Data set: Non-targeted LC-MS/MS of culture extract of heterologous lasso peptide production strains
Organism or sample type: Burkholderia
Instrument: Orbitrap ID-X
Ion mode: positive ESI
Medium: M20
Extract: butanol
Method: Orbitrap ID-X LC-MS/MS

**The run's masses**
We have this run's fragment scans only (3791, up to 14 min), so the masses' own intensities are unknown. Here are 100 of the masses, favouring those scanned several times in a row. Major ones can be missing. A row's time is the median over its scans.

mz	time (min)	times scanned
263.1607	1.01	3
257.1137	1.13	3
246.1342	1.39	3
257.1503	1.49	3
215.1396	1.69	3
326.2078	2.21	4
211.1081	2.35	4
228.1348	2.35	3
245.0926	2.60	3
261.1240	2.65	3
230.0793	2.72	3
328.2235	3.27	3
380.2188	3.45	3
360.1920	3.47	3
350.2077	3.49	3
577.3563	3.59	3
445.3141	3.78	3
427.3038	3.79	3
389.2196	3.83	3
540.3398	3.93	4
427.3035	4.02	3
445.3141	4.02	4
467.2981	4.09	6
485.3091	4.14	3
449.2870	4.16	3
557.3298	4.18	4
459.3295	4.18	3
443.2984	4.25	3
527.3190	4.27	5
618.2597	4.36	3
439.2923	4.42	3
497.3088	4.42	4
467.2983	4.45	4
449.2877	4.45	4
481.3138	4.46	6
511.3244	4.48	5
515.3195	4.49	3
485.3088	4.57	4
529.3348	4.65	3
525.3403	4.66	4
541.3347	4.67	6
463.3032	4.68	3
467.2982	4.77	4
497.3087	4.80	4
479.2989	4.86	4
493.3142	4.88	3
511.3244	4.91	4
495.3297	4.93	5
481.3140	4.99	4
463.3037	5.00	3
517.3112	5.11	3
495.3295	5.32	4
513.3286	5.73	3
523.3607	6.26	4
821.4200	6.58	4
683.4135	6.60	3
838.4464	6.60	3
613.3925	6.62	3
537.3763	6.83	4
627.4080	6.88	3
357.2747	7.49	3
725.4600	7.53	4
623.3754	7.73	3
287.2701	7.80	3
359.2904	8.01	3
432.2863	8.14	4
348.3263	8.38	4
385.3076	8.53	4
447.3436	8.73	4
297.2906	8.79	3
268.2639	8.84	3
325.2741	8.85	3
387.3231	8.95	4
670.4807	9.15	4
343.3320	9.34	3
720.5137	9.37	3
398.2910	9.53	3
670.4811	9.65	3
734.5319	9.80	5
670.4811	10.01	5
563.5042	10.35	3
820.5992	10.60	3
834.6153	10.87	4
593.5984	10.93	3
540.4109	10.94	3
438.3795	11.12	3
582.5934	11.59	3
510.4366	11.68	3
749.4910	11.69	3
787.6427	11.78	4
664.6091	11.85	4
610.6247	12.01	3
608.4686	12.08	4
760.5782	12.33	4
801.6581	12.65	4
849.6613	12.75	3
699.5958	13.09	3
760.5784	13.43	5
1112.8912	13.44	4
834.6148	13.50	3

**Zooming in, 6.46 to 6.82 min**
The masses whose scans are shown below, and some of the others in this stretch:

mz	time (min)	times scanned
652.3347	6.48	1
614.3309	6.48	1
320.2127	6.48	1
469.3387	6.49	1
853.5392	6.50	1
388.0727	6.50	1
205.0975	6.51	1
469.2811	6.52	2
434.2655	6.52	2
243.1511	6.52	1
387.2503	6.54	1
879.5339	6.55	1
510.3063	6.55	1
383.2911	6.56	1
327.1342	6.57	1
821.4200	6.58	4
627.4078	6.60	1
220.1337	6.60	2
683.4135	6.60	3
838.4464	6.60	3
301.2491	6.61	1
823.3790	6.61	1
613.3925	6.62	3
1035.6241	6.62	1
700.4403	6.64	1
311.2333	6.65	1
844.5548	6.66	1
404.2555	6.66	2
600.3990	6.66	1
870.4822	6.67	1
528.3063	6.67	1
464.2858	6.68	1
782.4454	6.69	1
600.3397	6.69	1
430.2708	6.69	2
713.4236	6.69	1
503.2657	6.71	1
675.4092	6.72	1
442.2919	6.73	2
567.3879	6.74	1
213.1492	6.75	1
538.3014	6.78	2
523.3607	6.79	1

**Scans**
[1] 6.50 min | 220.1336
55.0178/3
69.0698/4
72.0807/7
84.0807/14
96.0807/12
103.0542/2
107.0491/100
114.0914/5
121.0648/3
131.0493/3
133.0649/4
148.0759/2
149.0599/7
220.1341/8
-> Composition C13H18NO2+; not identified further.
Fragment ions:
  72.0807 C4H10N+
  84.0807 C5H10N+
  96.0807 C6H10N+
  107.0491 C7H7O+
  114.0914 C6H12NO+
  149.0599 C9H9O2+ loss of C4H9N
  220.1341 precursor

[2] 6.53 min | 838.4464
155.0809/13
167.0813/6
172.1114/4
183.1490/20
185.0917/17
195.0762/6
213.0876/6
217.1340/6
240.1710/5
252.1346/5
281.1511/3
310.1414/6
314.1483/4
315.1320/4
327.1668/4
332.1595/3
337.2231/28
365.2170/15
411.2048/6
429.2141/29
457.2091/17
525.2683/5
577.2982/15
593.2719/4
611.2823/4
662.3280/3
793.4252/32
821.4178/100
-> Ion C41H60N9O10+, likely [M+NH4]+ of C41H56N8O10; structure open.
Fragment ions:
  155.0809 C7H11N2O2+
  167.0813 C8H11N2O2+
  183.1490 C10H19N2O+
  185.0917 C8H13N2O3+
  195.0762 C9H11N2O3+
  217.1340 C13H17N2O+
  240.1710 C12H22N3O2+
  252.1346 C12H18N3O3+
  310.1414 C15H16N7O+
  411.2048 C23H23N8+
  793.4252 C40H57N8O9+ loss of CH3NO
  821.4178 C41H57N8O10+ loss of NH3

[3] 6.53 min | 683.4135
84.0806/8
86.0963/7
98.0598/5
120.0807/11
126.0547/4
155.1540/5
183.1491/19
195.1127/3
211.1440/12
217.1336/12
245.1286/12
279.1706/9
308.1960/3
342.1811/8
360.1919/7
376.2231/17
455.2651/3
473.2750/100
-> Ion C36H55N6O7+, likely [M+H]+ of C36H54N6O7; structure open. Likely class: Polypeptides.
Fragment ions:
  84.0806 C5H10N+
  86.0963 C5H12N+
  98.0598 C5H8NO+
  120.0807 C8H10N+
  126.0547 C6H8NO2+
  155.1540 C9H19N2+
  183.1491 C10H19N2O+
  211.1440 C11H19N2O2+
  217.1336 C13H17N2O+
  245.1286 C14H17N2O2+
  279.1706 C15H23N2O3+
  342.1811 C19H24N3O3+
  360.1919 C19H26N3O4+
  376.2231 C20H30N3O4+
  473.2750 C25H37N4O5+

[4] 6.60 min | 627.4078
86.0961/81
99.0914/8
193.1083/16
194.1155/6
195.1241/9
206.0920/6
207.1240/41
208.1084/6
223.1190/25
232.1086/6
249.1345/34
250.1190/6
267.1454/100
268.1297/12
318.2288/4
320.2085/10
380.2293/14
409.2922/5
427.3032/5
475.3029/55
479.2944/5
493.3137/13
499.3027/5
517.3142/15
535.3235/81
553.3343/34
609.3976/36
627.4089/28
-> Losses from the precursor: H2O to 609.3976. Low-mass fragments fit 99.0914 C5H11N2+, 86.0961 C5H12N+. Often a marker: 86.0961 (leucine or isoleucine immonium); isomers are possible. Ranked ion formulas (unconfirmed): C30H55N6O8+ 0.22. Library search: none.

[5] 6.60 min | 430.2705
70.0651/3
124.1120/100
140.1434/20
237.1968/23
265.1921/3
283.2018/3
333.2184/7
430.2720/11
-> Composition C24H36N3O4+; not identified further.
Fragment ions:
  124.1120 C8H14N+
  140.1434 C9H18N+
  237.1968 C14H25N2O+
  333.2184 C19H29N2O3+ loss of C5H7NO
  430.2720 precursor

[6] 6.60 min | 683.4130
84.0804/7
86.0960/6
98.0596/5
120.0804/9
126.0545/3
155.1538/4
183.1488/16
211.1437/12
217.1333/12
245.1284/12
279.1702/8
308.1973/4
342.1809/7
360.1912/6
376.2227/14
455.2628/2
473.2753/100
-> Ion C36H55N6O7+, likely [M+H]+ of C36H54N6O7; structure open. Likely class: Polypeptides.
Fragment ions:
  84.0804 C5H10N+
  86.0960 C5H12N+
  98.0596 C5H8NO+
  120.0804 C8H10N+
  155.1538 C9H19N2+
  183.1488 C10H19N2O+
  211.1437 C11H19N2O2+
  217.1333 C13H17N2O+
  245.1284 C14H17N2O2+
  279.1702 C15H23N2O3+
  342.1809 C19H24N3O3+
  360.1912 C19H26N3O4+
  376.2227 C20H30N3O4+
  473.2753 C25H37N4O5+

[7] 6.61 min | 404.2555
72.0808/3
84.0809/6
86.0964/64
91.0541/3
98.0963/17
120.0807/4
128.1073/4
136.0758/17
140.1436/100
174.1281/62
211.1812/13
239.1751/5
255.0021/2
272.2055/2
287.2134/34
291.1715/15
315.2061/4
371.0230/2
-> Ranked ion formulas (unconfirmed): C22H34N3O4+ 0.75. Top candidate: [M+H]+ of C22H33N3O4. Under C22H34N3O4+: peaks explained: 315.2061 C19H27N2O2+, 291.1715 C16H23N2O3+, 239.1751 C13H23N2O2+, 211.1812 C12H23N2O+, 174.1281 C12H16N+, 140.1436 C9H18N+, 136.0758 C8H10NO+, 128.1073 C7H14NO+, 120.0807 C8H10N+, 98.0963 C6H12N+, 86.0964 C5H12N+, 84.0809 C5H10N+. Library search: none.

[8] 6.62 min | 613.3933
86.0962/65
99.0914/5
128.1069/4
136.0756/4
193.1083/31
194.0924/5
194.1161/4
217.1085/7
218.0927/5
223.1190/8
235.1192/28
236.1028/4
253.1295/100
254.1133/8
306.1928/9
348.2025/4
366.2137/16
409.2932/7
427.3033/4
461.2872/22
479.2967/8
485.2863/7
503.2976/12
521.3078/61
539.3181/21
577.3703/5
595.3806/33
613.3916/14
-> Losses from the precursor: H2O to 595.3806. Low-mass fragments fit 86.0962 C5H12N+. Often a marker: 86.0962 (leucine or isoleucine immonium); isomers are possible. No confident formula. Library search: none.

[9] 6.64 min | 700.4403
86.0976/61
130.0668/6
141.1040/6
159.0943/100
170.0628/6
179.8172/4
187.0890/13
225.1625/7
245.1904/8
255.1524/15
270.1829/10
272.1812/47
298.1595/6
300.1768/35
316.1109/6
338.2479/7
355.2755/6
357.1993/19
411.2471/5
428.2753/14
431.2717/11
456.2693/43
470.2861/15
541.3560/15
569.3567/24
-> Ion formula probably C36H58N7O7+.

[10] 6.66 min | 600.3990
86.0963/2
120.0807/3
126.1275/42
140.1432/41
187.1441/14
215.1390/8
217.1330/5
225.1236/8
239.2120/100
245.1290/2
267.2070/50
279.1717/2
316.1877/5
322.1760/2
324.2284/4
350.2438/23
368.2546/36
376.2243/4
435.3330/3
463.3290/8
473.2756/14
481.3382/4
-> Low-mass fragments fit 140.1432 C9H18N+, 126.1275 C8H16N+. No confident formula. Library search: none.

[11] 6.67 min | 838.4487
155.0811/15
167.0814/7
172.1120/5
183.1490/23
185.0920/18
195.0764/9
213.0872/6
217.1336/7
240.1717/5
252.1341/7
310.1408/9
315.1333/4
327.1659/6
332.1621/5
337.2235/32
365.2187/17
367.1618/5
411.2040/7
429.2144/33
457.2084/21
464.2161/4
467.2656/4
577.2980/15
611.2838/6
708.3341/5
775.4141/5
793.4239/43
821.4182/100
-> Ion C41H60N9O10+, likely [M+NH4]+ of C41H56N8O10; structure open.
Fragment ions:
  155.0811 C7H11N2O2+
  167.0814 C8H11N2O2+
  172.1120 C12H14N+
  183.1490 C10H19N2O+
  185.0920 C8H13N2O3+
  195.0764 C9H11N2O3+
  213.0872 C9H13N2O4+
  217.1336 C13H17N2O+
  252.1341 C12H18N3O3+
  332.1621 C18H18N7+
  577.2980 C27H41N6O8+
  708.3341 C35H46N7O9+
  775.4141 C40H55N8O8+ loss of CH5NO2
  793.4239 C40H57N8O9+ loss of CH3NO
  821.4182 C41H57N8O10+ loss of NH3

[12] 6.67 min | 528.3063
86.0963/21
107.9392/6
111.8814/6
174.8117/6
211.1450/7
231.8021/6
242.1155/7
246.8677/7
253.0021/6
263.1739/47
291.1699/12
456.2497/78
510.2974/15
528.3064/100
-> Ranked ion formulas (unconfirmed): C25H48NNaO7P+ 0.88; C29H42N3O6+ 0.09. Top candidate: [M+Na]+ of C25H48NO7P. Under C25H48NNaO7P+: assigned product ions: 510.2974 C25H46NNaO6P+, 291.1699 C12H29NaO4P+, 86.0963 C5H12N+. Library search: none.

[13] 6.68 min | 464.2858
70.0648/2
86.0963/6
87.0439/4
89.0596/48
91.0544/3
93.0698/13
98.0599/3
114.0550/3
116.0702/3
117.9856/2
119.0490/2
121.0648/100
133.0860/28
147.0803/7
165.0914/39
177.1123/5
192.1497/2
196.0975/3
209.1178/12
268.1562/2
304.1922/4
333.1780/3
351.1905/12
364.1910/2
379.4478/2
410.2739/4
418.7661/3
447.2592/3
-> Tentatively OCCOCCOCCOCCOCCOCCOCCOCCOc1ccccc1 (C22H38O9, [M+NH4]+). Likely class: Phenol ethers.
Fragment ions:
  87.0439 C4H7O2+
  89.0596 C4H9O2+
  93.0698 C7H9+
  121.0648 C8H9O+
  133.0860 C6H13O3+
  147.0803 C10H11O+
  165.0914 C10H13O2+
  177.1123 C8H17O4+
  209.1178 C12H17O3+
Possible structures for C22H38O9 [M+NH4]+ (probability):
  OCCOCCOCCOCCOCCOCCOCCOCCOc1ccccc1 (66%)
  something else (34%)

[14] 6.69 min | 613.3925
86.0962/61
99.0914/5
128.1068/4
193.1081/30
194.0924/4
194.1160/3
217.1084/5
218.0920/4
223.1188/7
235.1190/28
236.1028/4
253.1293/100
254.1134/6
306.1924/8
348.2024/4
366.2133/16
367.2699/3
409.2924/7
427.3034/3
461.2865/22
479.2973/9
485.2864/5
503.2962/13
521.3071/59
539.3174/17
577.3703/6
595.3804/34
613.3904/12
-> Losses from the precursor: H2O to 595.3804. Low-mass fragments fit 86.0962 C5H12N+. Often a marker: 86.0962 (leucine or isoleucine immonium); isomers are possible. No confident formula. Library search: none.

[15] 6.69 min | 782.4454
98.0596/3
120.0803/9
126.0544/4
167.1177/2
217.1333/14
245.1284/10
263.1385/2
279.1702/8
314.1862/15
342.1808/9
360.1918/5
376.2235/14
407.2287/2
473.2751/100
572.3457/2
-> Ion formula probably C40H60N7O9+.
Fragment ions:
  120.0803 C8H10N+
  217.1333 C13H17N2O+
  245.1284 C14H17N2O2+
  279.1702 C15H23N2O3+
  314.1862 C18H24N3O2+
  342.1808 C19H24N3O3+

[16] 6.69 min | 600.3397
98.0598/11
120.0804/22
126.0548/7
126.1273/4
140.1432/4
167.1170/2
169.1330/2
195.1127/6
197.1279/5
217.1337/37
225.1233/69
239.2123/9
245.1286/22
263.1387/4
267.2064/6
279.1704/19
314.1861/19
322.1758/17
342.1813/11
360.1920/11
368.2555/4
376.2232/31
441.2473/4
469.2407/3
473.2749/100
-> Ion C31H46N5O7+, likely [M+H]+ of C31H45N5O7; structure open.
Fragment ions:
  98.0598 C5H8NO+
  120.0804 C8H10N+
  126.0548 C6H8NO2+
  126.1273 C8H16N+
  140.1432 C9H18N+
  195.1127 C10H15N2O2+
  197.1279 C10H17N2O2+
  217.1337 C13H17N2O+
  225.1233 C11H17N2O3+
  239.2123 C14H27N2O+
  245.1286 C14H17N2O2+
  263.1387 C14H19N2O3+
  267.2064 C15H27N2O2+
  279.1704 C15H23N2O3+
  314.1861 C18H24N3O2+
  322.1758 C16H24N3O4+
  342.1813 C19H24N3O3+
  360.1920 C19H26N3O4+
  368.2555 C19H34N3O4+
  376.2232 C20H30N3O4+
  473.2749 C25H37N4O5+

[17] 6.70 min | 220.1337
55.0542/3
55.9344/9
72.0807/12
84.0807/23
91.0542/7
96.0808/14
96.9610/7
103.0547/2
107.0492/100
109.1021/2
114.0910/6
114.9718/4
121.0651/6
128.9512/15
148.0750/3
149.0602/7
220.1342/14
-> Composition C13H18NO2+; not identified further.
Fragment ions:
  72.0807 C4H10N+
  84.0807 C5H10N+
  91.0542 C7H7+
  96.0808 C6H10N+
  107.0492 C7H7O+
  114.0910 C6H12NO+
  121.0651 C8H9O+ loss of C5H9NO
  149.0602 C9H9O2+ loss of C4H9N
  220.1342 precursor

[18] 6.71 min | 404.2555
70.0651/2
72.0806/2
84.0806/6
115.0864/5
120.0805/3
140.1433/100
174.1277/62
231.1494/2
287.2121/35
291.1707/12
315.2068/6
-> Ranked ion formulas (unconfirmed): C22H34N3O4+ 0.79. Top candidate: [M+H]+ of C22H33N3O4. Under C22H34N3O4+: fragments: 315.2068 C19H27N2O2+, 291.1707 C16H23N2O3+, 287.2121 C18H27N2O+, 174.1277 C12H16N+, 140.1433 C9H18N+, 115.0864 C5H11N2O+, 84.0806 C5H10N+. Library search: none.

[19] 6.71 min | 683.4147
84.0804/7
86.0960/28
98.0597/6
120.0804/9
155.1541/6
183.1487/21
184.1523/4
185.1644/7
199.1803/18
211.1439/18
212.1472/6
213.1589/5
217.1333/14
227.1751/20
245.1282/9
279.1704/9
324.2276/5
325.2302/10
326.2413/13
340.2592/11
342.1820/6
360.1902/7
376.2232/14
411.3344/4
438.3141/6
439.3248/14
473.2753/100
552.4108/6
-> Ion C36H55N6O7+, likely [M+H]+ of C36H54N6O7; structure open. Likely class: Polypeptides.
Fragment ions:
  84.0804 C5H10N+
  86.0960 C5H12N+
  98.0597 C5H8NO+
  120.0804 C8H10N+
  155.1541 C9H19N2+
  183.1487 C10H19N2O+
  185.1644 C10H21N2O+
  199.1803 C11H23N2O+
  211.1439 C11H19N2O2+
  213.1589 C11H21N2O2+
  217.1333 C13H17N2O+
  227.1751 C12H23N2O2+
  245.1282 C14H17N2O2+
  279.1704 C15H23N2O3+
  324.2276 C17H30N3O3+
  326.2413 C12H32N5O5+
  340.2592 C18H34N3O3+
  342.1820 C19H24N3O3+
  376.2232 C20H30N3O4+
  438.3141 C32H40N+
  439.3248 C18H43N6O6+
  473.2753 C25H37N4O5+

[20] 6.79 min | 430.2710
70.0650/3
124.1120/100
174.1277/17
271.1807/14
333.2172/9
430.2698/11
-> Ion C24H36N3O4+, likely [M+H]+ of C24H35N3O4; structure open. Likely class: Carboxylic acids and derivatives.
Fragment ions:
  124.1120 C8H14N+
  174.1277 C12H16N+
  271.1807 C17H23N2O+
  333.2172 C19H29N2O3+ loss of C5H7NO
  430.2698 precursor

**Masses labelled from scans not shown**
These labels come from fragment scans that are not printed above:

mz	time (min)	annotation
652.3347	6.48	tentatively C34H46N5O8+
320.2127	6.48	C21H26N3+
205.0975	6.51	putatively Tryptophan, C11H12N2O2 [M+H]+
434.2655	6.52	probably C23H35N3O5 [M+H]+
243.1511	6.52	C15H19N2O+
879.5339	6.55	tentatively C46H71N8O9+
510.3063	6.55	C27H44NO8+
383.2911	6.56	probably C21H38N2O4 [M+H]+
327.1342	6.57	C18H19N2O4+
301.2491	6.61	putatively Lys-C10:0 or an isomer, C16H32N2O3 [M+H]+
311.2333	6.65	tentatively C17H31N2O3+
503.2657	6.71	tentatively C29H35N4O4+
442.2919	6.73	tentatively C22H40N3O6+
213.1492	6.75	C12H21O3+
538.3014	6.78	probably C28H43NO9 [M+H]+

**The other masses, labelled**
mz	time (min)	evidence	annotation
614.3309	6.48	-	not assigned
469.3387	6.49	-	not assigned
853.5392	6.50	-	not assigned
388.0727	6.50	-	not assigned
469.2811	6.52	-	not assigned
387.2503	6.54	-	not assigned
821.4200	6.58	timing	probably [M+H]+ of the molecule that gives 838.4464 (C41H56N8O10)
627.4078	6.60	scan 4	not assigned
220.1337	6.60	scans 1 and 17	C13H18NO2+
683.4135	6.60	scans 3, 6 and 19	probably C36H54N6O7 [M+H]+
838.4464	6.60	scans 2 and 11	probably C41H56N8O10 [M+NH4]+
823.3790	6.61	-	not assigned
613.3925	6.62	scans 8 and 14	not assigned
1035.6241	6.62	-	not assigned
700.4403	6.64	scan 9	tentatively C36H58N7O7+
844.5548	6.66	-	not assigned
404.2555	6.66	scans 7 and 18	not assigned
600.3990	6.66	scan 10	not assigned
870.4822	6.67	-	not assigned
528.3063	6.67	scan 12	not assigned
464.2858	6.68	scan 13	tentatively OCCOCCOCCOCCOCCOCCOCCOCCOc1ccccc1, C22H38O9 [M+NH4]+, usually a lab contaminant
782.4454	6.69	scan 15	tentatively C40H60N7O9+
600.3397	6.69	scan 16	probably C31H45N5O7 [M+H]+
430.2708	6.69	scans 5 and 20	probably C24H35N3O4 [M+H]+
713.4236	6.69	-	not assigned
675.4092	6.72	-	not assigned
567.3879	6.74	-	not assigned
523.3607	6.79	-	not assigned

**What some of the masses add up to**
- At 6.60 min, 2 masses probably come from one molecule, C41H56N8O10: 838.4464 [M+NH4]+ and 821.4200 [M+H]+.